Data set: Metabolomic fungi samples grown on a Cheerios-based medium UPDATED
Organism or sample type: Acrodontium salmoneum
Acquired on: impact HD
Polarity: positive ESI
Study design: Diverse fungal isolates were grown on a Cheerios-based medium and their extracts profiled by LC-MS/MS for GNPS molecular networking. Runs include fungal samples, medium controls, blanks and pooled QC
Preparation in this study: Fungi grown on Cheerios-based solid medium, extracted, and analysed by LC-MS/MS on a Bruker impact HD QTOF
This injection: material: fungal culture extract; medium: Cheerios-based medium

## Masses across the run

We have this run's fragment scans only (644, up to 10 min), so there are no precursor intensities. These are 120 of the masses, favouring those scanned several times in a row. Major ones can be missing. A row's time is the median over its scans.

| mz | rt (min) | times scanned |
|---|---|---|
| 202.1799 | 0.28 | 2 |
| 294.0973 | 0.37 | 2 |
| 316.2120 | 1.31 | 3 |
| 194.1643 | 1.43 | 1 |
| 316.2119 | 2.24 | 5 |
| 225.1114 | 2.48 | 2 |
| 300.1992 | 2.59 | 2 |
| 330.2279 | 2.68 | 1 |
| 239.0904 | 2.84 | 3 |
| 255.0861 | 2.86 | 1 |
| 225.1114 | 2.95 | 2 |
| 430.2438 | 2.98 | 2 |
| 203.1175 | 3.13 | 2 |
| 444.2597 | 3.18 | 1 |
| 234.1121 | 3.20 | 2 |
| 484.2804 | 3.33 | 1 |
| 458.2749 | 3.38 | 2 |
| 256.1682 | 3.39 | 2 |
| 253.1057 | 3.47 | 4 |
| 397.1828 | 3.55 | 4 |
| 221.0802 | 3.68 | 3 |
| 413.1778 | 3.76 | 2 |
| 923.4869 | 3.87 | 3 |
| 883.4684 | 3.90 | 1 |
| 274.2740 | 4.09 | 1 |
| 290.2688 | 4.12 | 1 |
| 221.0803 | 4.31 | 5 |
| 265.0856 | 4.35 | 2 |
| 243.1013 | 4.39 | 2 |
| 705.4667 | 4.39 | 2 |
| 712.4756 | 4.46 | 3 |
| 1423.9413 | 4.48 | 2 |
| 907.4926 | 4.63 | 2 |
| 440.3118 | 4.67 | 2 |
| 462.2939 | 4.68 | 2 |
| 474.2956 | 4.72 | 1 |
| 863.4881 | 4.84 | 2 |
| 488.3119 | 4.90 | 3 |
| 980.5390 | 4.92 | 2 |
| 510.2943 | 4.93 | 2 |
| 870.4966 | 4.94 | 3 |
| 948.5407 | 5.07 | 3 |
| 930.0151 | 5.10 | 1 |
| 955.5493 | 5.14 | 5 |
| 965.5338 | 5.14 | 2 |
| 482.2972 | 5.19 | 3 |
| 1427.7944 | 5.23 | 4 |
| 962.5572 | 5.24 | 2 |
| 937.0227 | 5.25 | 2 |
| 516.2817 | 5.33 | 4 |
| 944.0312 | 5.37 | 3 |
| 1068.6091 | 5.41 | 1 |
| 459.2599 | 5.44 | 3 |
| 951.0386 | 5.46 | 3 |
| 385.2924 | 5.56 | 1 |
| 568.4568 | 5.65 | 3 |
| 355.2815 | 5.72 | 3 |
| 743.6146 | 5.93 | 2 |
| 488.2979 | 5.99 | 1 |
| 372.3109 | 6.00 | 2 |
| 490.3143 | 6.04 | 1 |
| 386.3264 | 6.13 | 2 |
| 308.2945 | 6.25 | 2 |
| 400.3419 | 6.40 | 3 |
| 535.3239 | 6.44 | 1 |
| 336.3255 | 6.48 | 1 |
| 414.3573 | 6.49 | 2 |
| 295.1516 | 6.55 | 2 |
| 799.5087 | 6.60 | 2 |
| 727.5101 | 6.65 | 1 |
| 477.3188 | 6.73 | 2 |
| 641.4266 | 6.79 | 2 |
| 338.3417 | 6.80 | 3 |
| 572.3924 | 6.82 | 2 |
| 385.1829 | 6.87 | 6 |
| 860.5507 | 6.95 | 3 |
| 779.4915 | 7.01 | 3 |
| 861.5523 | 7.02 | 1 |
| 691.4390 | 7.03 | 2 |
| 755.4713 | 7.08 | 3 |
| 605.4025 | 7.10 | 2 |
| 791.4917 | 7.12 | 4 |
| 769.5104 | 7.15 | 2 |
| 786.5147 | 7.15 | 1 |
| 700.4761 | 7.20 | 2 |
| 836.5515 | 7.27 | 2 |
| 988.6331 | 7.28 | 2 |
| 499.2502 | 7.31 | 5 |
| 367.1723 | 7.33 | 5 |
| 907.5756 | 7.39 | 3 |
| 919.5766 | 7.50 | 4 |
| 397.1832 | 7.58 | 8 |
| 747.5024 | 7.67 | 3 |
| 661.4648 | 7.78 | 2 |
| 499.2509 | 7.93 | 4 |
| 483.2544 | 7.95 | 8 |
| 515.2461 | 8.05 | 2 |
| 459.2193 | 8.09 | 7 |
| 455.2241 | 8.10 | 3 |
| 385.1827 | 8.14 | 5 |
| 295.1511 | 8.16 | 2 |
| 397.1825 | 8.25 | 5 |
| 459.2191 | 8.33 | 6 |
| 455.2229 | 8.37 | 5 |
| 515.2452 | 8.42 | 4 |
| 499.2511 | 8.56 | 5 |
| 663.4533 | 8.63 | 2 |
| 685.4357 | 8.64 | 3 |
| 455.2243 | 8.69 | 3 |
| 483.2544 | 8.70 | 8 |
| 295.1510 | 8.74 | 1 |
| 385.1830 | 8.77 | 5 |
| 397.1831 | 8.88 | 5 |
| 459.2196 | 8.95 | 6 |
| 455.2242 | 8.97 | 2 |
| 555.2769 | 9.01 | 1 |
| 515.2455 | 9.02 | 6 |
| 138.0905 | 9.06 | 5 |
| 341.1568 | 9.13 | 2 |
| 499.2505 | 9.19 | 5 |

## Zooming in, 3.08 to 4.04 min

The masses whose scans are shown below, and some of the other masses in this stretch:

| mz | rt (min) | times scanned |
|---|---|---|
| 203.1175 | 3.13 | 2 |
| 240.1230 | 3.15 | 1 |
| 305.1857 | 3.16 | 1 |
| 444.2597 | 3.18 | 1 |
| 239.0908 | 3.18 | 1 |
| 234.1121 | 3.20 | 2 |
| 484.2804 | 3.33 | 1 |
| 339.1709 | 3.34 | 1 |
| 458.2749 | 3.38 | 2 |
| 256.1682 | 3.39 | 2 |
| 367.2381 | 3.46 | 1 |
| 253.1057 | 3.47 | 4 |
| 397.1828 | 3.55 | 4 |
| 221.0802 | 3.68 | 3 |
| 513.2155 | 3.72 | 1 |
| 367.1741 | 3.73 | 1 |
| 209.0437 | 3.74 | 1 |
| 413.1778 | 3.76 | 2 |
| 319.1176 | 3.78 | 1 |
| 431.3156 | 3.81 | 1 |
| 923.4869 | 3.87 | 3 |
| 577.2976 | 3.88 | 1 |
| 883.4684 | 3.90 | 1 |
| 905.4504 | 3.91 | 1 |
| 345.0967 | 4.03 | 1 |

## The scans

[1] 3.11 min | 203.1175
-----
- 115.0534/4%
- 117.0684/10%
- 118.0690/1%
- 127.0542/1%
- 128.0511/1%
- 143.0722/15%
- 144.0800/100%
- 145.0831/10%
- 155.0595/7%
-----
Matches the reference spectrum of N-Acetyltryptamine. Formula C12H14N2O, ion [M+H]+, structure CC(=O)NCCc1c[nH]c2ccccc12. Stereochemistry is not determined.
Fragment ions: m/z 155.0595 C10H7N2+; m/z 144.0800 C10H10N+ (*CCc1c[nH]c2ccccc12); m/z 143.0722 C10H9N+•; m/z 127.0542 C10H7+ (loss of C2H8N2O); m/z 117.0684 C9H9+ (loss of C3H6N2O); m/z 115.0534 C9H7+ (loss of C3H8N2O)

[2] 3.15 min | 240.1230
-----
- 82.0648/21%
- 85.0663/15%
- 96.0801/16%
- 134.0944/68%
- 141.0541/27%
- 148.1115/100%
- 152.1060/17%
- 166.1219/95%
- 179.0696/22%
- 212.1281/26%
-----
Likely formula C12H17NO4 ([M+H]+, ion C12H18NO4+). Confidence 0.83.
Fragment ions: m/z 179.0696 C10H11O3+ (loss of C2H7NO); m/z 166.1219 C10H16NO+ (loss of C2H2O3); m/z 152.1060 C9H14NO+ (loss of C3H4O3); m/z 148.1115 C10H14N+ (loss of C2H4O4); m/z 141.0541 C7H9O3+ (loss of C5H9NO); m/z 96.0801 C6H10N+ (loss of C6H8O4); m/z 82.0648 C5H8N+ (loss of C7H10O4)

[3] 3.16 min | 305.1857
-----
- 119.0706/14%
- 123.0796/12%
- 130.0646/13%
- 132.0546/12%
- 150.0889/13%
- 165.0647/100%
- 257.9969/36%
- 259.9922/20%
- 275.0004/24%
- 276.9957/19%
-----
Likely formula C17H24N2O3 ([M+H]+, ion C17H25N2O3+).

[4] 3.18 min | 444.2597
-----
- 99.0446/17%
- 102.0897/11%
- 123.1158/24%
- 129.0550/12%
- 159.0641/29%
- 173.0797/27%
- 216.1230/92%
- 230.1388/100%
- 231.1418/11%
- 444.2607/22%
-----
Best ion formula, uncertain: C22H38NO8+.

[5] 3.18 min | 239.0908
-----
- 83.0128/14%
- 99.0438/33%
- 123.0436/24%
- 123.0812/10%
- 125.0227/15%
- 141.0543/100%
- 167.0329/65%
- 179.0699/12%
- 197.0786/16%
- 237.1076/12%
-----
Likely formula C12H14O5 ([M+H]+, ion C12H15O5+). Confidence 0.95. Class: Pyrans.
Possible structures for C12H14O5 [M+H]+ (probability): CC(=O)C(C)C(=O)Cc1cc(O)c(C)c(=O)o1 (in silico): 0.17; something else: 0.83
Fragment ions: m/z 179.0699 C10H11O3+ (loss of C2H4O2); m/z 167.0329 C8H7O4+ (loss of C4H8O); m/z 141.0543 C7H9O3+ (loss of C5H6O2); m/z 125.0227 C6H5O3+ (loss of C6H10O2); m/z 99.0438 C5H7O2+ (loss of C7H8O3); m/z 83.0128 C4H3O2+ (loss of C8H12O3)

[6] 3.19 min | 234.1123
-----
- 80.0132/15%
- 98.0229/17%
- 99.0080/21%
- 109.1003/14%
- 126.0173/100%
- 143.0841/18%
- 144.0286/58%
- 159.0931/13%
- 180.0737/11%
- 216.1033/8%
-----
Best ion formula, uncertain: C13H16NO3+. This spectrum alone may not be enough to confirm it. Confidence 0.67.
Fragment ions: m/z 143.0841 C11H11+ (loss of C2H5NO3); m/z 126.0173 C5H4NO3+ (loss of C8H12); m/z 109.1003 C8H13+ (loss of C5H3NO3); m/z 99.0080 C4H3O3+ (loss of C9H13N); m/z 98.0229 C4H4NO2+ (loss of C9H12O); m/z 80.0132 C4H2NO+ (loss of C9H14O2)

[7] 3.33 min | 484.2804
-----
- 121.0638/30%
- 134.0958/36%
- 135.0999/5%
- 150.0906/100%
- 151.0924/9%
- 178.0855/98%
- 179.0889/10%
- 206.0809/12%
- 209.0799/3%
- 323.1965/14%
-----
Best ion formula, uncertain: C27H38N3O5+. Confidence 0.55.
Fragment ions: m/z 323.1965 C20H25N3O+•; m/z 206.0809 C11H12NO3+; m/z 178.0855 C10H12NO2+; m/z 150.0906 C9H12NO+; m/z 134.0958 C9H12N+; m/z 121.0638 C8H9O+

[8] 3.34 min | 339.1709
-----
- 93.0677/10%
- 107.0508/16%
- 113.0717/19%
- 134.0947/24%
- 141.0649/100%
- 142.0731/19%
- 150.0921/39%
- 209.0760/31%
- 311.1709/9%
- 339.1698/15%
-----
Best ion formula, uncertain: C20H23N2O3+. Confidence 0.53.
Fragment ions: m/z 339.1698 C20H23N2O3+ (precursor); m/z 141.0649 C6H9N2O2+ (loss of C14H14O); m/z 134.0947 C9H12N+

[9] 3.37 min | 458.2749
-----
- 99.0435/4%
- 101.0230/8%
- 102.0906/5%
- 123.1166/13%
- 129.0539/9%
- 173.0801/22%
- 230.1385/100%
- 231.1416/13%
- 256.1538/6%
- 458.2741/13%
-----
Composition C23H40NO8+; not identified further.

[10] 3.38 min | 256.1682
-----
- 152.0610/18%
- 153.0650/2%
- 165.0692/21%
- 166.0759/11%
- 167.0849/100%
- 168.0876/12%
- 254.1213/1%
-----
Composition C17H22NO+; not identified further. Confidence 1.00. Class: Benzene and substituted derivatives.
Fragment ions: m/z 167.0849 C13H11+ (loss of C4H11NO); m/z 166.0759 C13H10+•; m/z 152.0610 C12H8+•

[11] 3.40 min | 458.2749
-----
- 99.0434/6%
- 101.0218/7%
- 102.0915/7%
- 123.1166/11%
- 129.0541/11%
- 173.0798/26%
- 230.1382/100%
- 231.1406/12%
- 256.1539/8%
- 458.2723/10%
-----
Likely formula C23H39NO8 ([M+H]+, ion C23H40NO8+). Confidence 0.90.
Possible structures for C23H39NO8 [M+H]+ (probability): CCOC(=O)CCC(=O)OCCN1C(C)(C)CC(OC(=O)CCC(=O)OCC)CC1(C)C (in silico): 0.22; something else: 0.78
Fragment ions: m/z 458.2723 C23H40NO8+ (precursor); m/z 256.1539 C13H22NO4+; m/z 230.1382 C11H20NO4+; m/z 173.0798 C8H13O4+; m/z 129.0541 C6H9O3+; m/z 123.1166 C9H15+; m/z 102.0915 C5H12NO+; m/z 99.0434 C5H7O2+

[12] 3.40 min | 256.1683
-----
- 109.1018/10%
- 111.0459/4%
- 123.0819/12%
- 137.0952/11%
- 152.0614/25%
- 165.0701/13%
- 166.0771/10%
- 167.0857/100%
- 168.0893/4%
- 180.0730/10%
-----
Best ion formula, uncertain: C17H22NO+. This scan alone may not settle the call.

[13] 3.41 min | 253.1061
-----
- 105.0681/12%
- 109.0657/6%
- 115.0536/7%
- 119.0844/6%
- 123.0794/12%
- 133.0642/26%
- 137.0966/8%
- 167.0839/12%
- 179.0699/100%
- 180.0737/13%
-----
Likely formula C13H16O5 ([M+H]+, ion C13H17O5+). Confidence 0.85.
Fragment ions: m/z 179.0699 C10H11O3+ (loss of C3H6O2); m/z 133.0642 C9H9O+ (loss of C4H8O4); m/z 119.0844 C9H11+ (loss of C4H6O5); m/z 115.0536 C9H7+ (loss of C4H10O5)

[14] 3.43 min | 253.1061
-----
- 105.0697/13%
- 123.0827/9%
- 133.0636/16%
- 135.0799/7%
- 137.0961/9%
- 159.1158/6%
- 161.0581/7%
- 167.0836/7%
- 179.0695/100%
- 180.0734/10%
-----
Best ion formula, uncertain: C13H17O5+. Another ion of the same compound would help confirm this. Confidence 0.85.
Fragment ions: m/z 179.0695 C10H11O3+ (loss of C3H6O2); m/z 161.0581 C10H9O2+ (loss of C3H8O3); m/z 137.0961 C9H13O+ (loss of C4H4O4); m/z 135.0799 C9H11O+ (loss of C4H6O4); m/z 133.0636 C9H9O+ (loss of C4H8O4); m/z 105.0697 C8H9+ (loss of C5H8O5)

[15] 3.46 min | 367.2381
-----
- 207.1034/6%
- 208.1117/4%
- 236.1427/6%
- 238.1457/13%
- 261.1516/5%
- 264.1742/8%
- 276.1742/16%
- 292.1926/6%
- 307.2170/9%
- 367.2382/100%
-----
Fumigaclavine C, C23H30N2O2, [M+H]+, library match (level 2). SMILES C(C)(C)(C=C)c1[nH]c2cccc3c2c1CC1C3C(OC(C)=O)C(C)CN1C.
Fragment ions: m/z 367.2382 C23H31N2O2+ (precursor); m/z 292.1926 C20H24N2+•; m/z 276.1742 C20H22N+ (loss of C3H9NO2); m/z 264.1742 C19H22N+ (loss of C4H9NO2); m/z 238.1457 C16H18N2+•; m/z 236.1427 C17H18N+ (loss of C6H13NO2); m/z 208.1117 C15H14N+ (loss of C8H17NO2); m/z 207.1034 C15H13N+•

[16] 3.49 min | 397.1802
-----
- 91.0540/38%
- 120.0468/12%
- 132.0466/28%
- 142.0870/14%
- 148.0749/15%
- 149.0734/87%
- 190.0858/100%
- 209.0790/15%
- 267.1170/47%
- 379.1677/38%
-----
Likely formula C19H28N2O5S ([M+H]+, ion C19H29N2O5S+). Confidence 0.95.
Possible structures for C19H28N2O5S [M+H]+ (probability): CC(C)(CO)C(O)C(=O)NCCC(=O)NCCSC(=O)Cc1ccccc1 (in silico): 0.21; something else: 0.79
Fragment ions: m/z 379.1677 C19H27N2O4S+ (loss of H2O); m/z 209.0790 C11H13O4+ (loss of C8H16N2OS); m/z 190.0858 C11H12NO2+; m/z 149.0734 C5H13N2OS+; m/z 148.0749 C9H10NO+; m/z 132.0466 C5H10NOS+; m/z 120.0468 C4H10NOS+; m/z 91.0540 C7H7+

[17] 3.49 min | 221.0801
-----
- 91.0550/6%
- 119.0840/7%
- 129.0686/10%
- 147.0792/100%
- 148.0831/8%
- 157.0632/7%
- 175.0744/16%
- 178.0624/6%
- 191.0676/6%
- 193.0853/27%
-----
Likely formula C12H12O4 ([M+H]+, ion C12H13O4+). Confidence 0.81.
Fragment ions: m/z 193.0853 C11H13O3+ (loss of CO); m/z 175.0744 C11H11O2+ (loss of CH2O2); m/z 157.0632 C11H9O+ (loss of CH2O2 + H2O); m/z 147.0792 C10H11O+ (loss of C2H2O3); m/z 129.0686 C10H9+ (loss of C2H4O4); m/z 119.0840 C9H11+ (loss of C3H2O4)

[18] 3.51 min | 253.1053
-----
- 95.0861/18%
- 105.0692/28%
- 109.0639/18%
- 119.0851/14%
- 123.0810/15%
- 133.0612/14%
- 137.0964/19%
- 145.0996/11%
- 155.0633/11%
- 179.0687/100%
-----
By mass alone: 119.0851 C9H11+, 105.0692 C8H9+. No confident formula. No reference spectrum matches.

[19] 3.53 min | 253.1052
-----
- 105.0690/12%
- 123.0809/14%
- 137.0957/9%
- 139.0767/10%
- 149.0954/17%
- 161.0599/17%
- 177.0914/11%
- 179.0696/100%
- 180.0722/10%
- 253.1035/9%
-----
By mass alone: 149.0954 C10H13O+, 137.0957 C9H13O+, 105.0690 C8H9+. No confident formula. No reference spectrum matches.

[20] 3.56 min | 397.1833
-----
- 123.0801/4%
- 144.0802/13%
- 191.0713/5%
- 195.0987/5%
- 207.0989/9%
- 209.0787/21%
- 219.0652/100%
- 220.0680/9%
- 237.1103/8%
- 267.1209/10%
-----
Best ion formula, uncertain: C20H29O8+. This scan alone may not settle the call.

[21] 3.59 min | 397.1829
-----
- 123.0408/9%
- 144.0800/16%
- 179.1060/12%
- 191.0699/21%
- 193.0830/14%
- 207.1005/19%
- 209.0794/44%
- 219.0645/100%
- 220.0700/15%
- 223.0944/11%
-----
By mass alone: 144.0800 C10H10N+. No confident formula. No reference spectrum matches.

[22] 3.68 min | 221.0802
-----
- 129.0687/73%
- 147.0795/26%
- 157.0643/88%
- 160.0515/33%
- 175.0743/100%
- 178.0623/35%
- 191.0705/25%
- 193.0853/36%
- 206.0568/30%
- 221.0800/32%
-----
Composition C12H13O4+; not identified further. Confidence 1.00.
Fragment ions: m/z 221.0800 C12H13O4+ (precursor); m/z 206.0568 C11H10O4+•; m/z 193.0853 C11H13O3+ (loss of CO); m/z 178.0623 C10H10O3+•; m/z 175.0743 C11H11O2+ (loss of CH2O2); m/z 160.0515 C10H8O2+•; m/z 157.0643 C11H9O+ (loss of CH2O2 + H2O); m/z 147.0795 C10H11O+ (loss of C2H2O3); m/z 129.0687 C10H9+ (loss of C2H4O4)

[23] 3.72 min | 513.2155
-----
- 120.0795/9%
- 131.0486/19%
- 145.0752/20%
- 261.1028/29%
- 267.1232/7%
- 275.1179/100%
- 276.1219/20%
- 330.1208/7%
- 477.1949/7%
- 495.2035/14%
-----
Ion C24H27F2N8O3+; neutral C24H26F2N8O3, RDBE 15; structure open.
Fragment ions: m/z 495.2035 C24H25F2N8O2+ (loss of H2O); m/z 477.1949 C24H23F2N8O+ (loss of 2 H2O); m/z 145.0752 C9H9N2+; m/z 120.0795 C8H10N+

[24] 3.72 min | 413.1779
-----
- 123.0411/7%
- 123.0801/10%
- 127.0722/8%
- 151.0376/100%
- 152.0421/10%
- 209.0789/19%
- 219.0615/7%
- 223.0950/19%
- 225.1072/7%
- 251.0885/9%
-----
No confident formula. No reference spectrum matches.

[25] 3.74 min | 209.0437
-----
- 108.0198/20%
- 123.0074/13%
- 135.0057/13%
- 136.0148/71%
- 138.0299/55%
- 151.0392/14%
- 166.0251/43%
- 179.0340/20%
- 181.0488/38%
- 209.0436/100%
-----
Composition C10H9O5+; not identified further. Confidence 1.00.
Possible structures (probability): 5,6-dimethoxy-1-benzofuran-4,7-dione, COC1=C(OC)C(=O)c2occc2C1=O as [M+H]+: 0.10; COC(=O)c1cc(O)cc(OC)c1C(=O)O as [M+H-H2O]+ (in silico): 0.09; 4,6-dimethoxy-1-benzofuran-2,3-dione, COc1cc(OC)c2c(c1)OC(=O)C2=O as [M+H]+: 0.06; something else: 0.75
Fragment ions: m/z 209.0436 C10H9O5+ (precursor); m/z 181.0488 C9H9O4+ (loss of CO); m/z 166.0251 C8H6O4+•; m/z 138.0299 C7H6O3+•; m/z 136.0148 C7H4O3+•; m/z 108.0198 C6H4O2+•

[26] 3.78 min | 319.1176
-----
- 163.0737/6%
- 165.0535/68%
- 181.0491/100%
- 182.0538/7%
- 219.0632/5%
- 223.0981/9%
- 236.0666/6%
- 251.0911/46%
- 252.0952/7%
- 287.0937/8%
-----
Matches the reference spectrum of Dechlorogriseofulvin. Formula C17H18O6, ion [M+H]+, structure COC1=CC(=O)CC(C)C12Oc1cc(OC)cc(OC)c1C2=O.
Fragment ions: m/z 251.0911 C13H15O5+ (loss of C4H4O); m/z 219.0632 C12H11O4+ (loss of C5H8O2); m/z 181.0491 C9H9O4+ (loss of C8H10O2); m/z 165.0535 C9H9O3+ (loss of C8H10O3); m/z 163.0737 C10H11O2+ (loss of C7H8O4)

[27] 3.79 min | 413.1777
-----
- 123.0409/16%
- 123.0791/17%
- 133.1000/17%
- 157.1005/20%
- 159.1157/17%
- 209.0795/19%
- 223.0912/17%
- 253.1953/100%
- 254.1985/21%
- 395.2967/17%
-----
By mass alone: 159.1157 C12H15+, 157.1005 C12H13+, 133.1000 C10H13+. No confident formula. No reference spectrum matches.

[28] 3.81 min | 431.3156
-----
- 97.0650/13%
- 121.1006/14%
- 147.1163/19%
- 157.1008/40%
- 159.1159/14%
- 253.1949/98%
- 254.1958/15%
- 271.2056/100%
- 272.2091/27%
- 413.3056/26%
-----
Likely formula C27H42O4 ([M+H]+, ion C27H43O4+).

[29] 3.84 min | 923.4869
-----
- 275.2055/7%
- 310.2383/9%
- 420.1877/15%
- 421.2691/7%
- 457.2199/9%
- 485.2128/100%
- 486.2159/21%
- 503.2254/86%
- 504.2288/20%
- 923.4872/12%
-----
[M+H]+ of C46H66N8O12; best candidate, uncertain: CC(O)CCCC=CC=CC(=O)CCCCCCCC(=O)NC(CCC(N)=O)C(=O)NC1C(O)=NCCC(O)=NC(Cc2c[nH]c3ccccc23)C(O)=NC(CO)C(O)=NCC(=O)OC1C. Confidence 0.64.
Possible structures for C46H66N8O12 [M+H]+ (probability): CC(O)CCCC=CC=CC(=O)CCCCCCCC(=O)NC(CCC(N)=O)C(=O)NC1C(O)=NCCC(O)=NC(Cc2c[nH]c3ccccc23)C(O)=NC(CO)C(O)=NCC(=O)OC1C: 0.64; something else: 0.36
Fragment ions: m/z 923.4872 C46H67N8O12+ (precursor); m/z 275.2055 C12H27N4O3+

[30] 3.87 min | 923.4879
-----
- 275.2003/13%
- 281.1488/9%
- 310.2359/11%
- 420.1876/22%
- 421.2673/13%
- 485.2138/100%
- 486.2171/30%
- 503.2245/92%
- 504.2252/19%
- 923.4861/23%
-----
[M+H]+ of C46H66N8O12; best candidate, uncertain: CC(O)CCCC=CC=CC(=O)CCCCCCCC(=O)NC(CCC(N)=O)C(=O)NC1C(O)=NCCC(O)=NC(Cc2c[nH]c3ccccc23)C(O)=NC(CO)C(O)=NCC(=O)OC1C. Confidence 0.64.
Possible structures for C46H66N8O12 [M+H]+ (probability): CC(O)CCCC=CC=CC(=O)CCCCCCCC(=O)NC(CCC(N)=O)C(=O)NC1C(O)=NCCC(O)=NC(Cc2c[nH]c3ccccc23)C(O)=NC(CO)C(O)=NCC(=O)OC1C: 0.64; something else: 0.36
Fragment ions: m/z 923.4861 C46H67N8O12+ (precursor); m/z 310.2359 C18H32NO3+; m/z 275.2003 C18H27O2+

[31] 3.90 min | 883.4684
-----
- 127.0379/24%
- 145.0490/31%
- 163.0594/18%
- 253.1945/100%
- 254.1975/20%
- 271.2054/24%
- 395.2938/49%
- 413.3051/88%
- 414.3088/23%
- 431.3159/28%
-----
Best ion formula, uncertain: C45H71O17+. Confidence 0.60.
Fragment ions: m/z 395.2938 C27H39O2+; m/z 253.1945 C19H25+; m/z 163.0594 C6H11O5+; m/z 145.0490 C6H9O4+; m/z 127.0379 C6H7O3+

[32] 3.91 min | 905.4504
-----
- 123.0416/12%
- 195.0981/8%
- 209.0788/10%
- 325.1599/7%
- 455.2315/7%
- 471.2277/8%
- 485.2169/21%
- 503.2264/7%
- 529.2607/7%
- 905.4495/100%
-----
Best ion formula, uncertain: C45H70NaO17+. Confidence 0.55.
Fragment ions: m/z 905.4495 C45H70NaO17+ (precursor); m/z 503.2264 C27H35O9+; m/z 485.2169 C18H38NaO13+; m/z 325.1599 C15H26NaO6+; m/z 209.0788 C11H13O4+; m/z 195.0981 C9H16NaO3+

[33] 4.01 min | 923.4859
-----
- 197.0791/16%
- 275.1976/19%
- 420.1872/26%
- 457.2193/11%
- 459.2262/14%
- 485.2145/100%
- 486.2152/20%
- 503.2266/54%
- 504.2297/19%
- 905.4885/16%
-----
[M+H]+ of C46H66N8O12, probably CC(O)CCCC=CC=CC(=O)CCCCCCCC(=O)NC(CCC(N)=O)C(=O)NC1C(O)=NCCC(O)=NC(Cc2c[nH]c3ccccc23)C(O)=NC(CO)C(O)=NCC(=O)OC1C. Confidence 0.73. Class: Peptidomimetics.
Possible structures for C46H66N8O12 [M+H]+ (probability): CC(O)CCCC=CC=CC(=O)CCCCCCCC(=O)NC(CCC(N)=O)C(=O)NC1C(O)=NCCC(O)=NC(Cc2c[nH]c3ccccc23)C(O)=NC(CO)C(O)=NCC(=O)OC1C: 0.73; something else: 0.27
Fragment ions: m/z 197.0791 C10H13O4+

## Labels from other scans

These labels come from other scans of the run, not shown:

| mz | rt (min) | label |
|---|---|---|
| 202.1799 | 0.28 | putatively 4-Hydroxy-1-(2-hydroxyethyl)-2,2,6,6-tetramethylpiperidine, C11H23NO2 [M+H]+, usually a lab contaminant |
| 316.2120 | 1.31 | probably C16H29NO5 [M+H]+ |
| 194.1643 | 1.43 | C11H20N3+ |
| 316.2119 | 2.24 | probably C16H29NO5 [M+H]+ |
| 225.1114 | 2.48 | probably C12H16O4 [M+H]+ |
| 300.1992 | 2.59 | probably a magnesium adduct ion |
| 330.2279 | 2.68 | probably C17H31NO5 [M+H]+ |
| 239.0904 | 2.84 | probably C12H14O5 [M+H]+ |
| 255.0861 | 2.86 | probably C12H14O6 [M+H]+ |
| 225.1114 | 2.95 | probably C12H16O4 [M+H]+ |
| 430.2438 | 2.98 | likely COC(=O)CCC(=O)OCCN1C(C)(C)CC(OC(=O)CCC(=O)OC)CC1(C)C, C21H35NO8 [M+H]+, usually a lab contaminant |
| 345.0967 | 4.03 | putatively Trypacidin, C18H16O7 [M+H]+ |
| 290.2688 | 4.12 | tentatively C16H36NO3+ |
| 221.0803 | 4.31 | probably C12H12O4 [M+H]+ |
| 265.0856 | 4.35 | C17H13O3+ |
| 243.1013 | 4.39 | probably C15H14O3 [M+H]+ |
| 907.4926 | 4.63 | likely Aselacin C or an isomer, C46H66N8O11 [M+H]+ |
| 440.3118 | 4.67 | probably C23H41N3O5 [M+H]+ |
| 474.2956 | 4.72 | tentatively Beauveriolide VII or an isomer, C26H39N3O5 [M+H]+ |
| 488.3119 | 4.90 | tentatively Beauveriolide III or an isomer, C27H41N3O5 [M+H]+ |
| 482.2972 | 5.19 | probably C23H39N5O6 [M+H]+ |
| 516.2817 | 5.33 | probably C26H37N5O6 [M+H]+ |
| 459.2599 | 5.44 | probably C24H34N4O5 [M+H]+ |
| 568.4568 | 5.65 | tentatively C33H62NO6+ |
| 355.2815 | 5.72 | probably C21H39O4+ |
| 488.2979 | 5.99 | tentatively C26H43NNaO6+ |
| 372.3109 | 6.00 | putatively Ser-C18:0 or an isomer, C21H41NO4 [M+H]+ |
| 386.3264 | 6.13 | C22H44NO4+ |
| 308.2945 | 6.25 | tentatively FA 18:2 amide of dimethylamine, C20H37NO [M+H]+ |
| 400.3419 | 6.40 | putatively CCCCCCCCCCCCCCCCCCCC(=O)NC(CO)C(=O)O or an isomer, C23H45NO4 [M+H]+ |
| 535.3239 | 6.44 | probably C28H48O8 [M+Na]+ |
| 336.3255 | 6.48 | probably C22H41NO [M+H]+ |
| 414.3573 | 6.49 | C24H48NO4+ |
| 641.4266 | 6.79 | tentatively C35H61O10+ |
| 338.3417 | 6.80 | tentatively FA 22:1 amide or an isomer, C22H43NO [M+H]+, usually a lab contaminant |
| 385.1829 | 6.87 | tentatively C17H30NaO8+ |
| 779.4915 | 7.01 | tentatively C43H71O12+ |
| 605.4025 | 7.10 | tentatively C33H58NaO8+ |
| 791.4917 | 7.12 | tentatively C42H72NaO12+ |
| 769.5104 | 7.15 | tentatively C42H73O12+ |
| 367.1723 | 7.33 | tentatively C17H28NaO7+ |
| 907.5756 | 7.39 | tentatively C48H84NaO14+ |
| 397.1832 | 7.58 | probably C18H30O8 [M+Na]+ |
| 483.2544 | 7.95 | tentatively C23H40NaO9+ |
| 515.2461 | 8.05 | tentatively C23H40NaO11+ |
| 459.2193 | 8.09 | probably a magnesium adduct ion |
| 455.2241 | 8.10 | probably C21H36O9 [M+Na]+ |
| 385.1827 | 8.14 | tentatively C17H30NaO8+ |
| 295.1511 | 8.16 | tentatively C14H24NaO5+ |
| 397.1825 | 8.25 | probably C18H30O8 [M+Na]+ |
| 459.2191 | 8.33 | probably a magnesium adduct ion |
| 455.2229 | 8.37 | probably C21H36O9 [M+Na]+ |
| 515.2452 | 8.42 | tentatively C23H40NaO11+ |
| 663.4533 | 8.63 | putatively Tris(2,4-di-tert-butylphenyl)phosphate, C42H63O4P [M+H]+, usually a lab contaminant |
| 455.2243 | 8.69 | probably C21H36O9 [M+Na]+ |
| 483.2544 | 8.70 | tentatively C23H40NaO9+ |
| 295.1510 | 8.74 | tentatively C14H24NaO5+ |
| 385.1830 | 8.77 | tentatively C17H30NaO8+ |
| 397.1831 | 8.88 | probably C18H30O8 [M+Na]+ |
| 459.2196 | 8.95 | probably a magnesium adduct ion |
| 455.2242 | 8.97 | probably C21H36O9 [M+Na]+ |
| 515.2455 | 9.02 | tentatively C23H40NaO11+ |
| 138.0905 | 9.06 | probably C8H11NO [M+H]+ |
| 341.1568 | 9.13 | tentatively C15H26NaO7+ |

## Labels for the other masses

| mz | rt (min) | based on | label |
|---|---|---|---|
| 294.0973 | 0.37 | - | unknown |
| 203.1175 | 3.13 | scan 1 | putatively N-Acetyltryptamine, C12H14N2O [M+H]+ |
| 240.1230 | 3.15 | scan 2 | probably C12H17NO4 [M+H]+ |
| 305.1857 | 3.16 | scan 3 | probably C17H24N2O3 [M+H]+ |
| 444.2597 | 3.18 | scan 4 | tentatively C22H38NO8+ |
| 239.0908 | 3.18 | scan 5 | probably C12H14O5 [M+H]+ |
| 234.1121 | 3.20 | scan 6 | tentatively C13H16NO3+ |
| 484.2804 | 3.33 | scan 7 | tentatively C27H38N3O5+ |
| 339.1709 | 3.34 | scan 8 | tentatively C20H23N2O3+ |
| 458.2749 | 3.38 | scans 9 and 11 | probably C23H39NO8 [M+H]+ |
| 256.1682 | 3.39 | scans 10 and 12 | C17H22NO+ |
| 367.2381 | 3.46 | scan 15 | putatively Fumigaclavine C, C23H30N2O2 [M+H]+ |
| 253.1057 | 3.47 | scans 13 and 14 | probably C13H16O5 [M+H]+ |
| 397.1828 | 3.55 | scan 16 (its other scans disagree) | probably C19H28N2O5S [M+H]+ |
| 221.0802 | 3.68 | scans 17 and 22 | probably C12H12O4 [M+H]+ |
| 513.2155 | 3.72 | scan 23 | C24H27F2N8O3+ |
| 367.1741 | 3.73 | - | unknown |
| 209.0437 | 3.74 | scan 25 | C10H9O5+ |
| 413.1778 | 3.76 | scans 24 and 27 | unknown |
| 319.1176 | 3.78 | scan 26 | putatively Dechlorogriseofulvin, C17H18O6 [M+H]+ |
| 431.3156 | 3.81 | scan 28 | probably C27H42O4 [M+H]+ |
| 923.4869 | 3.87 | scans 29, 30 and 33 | likely CC(O)CCCC=CC=CC(=O)CCCCCCCC(=O)NC(CCC(N)=O)C(=O)NC1C(O)=NCCC(O)=NC(Cc2c[nH]c3ccccc23)C(O)=NC(CO)C(O)=NCC(=O)OC1C, C46H66N8O12 [M+H]+ |
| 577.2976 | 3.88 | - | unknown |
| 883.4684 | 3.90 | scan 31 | tentatively C45H71O17+ |
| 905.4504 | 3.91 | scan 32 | tentatively C45H70NaO17+ |
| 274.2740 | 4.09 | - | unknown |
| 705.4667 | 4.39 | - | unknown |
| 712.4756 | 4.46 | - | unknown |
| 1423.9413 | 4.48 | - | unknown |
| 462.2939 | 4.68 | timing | probably [M+Na]+ of the molecule that gives 440.3118 (C23H41N3O5) |
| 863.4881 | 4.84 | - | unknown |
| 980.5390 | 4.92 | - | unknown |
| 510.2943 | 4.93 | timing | probably [M+Na]+ of the molecule that gives 488.3119 (tentatively Beauveriolide III or an isomer) |
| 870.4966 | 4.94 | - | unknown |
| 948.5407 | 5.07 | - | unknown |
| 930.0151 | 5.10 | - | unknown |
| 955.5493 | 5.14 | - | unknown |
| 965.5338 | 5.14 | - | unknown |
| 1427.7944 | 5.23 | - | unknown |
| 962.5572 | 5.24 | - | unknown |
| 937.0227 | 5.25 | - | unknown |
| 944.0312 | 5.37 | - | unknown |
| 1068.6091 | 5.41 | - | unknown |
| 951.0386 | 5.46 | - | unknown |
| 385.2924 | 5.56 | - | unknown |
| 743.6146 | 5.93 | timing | probably [2M+H]+ of the molecule that gives 372.3109 (putatively Ser-C18:0 or an isomer) |
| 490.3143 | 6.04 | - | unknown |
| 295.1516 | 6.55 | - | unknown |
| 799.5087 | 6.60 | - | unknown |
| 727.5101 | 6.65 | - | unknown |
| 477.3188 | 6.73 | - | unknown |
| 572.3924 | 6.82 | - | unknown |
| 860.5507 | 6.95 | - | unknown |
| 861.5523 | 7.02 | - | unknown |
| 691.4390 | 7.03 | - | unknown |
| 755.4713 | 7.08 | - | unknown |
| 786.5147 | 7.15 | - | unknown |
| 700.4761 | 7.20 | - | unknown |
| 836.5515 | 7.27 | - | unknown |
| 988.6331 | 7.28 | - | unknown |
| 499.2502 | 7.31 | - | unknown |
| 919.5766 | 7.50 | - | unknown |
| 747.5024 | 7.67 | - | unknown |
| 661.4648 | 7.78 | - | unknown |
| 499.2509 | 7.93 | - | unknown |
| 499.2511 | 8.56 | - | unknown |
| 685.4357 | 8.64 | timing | probably [M+Na]+ of the molecule that gives 663.4533 (putatively Tris(2,4-di-tert-butylphenyl)phosphate), usually a lab contaminant |
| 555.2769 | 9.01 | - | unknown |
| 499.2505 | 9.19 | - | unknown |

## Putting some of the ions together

- At 4.67 min, 2 masses probably come from one molecule, C23H41N3O5: 440.3118 [M+H]+ and 462.2939 [M+Na]+.
- At 4.90 min, 2 masses probably come from one molecule, tentatively Beauveriolide III or an isomer (C27H41N3O5): 488.3119 [M+H]+ and 510.2943 [M+Na]+.
- At 6.00 min, 2 masses probably come from one molecule, putatively Ser-C18:0 or an isomer (C21H41NO4): 372.3109 [M+H]+ and 743.6146 [2M+H]+.
- At 8.63 min, 2 masses probably come from one molecule, putatively Tris(2,4-di-tert-butylphenyl)phosphate (C42H63O4P), usually a lab contaminant: 663.4533 [M+H]+ and 685.4357 [M+Na]+.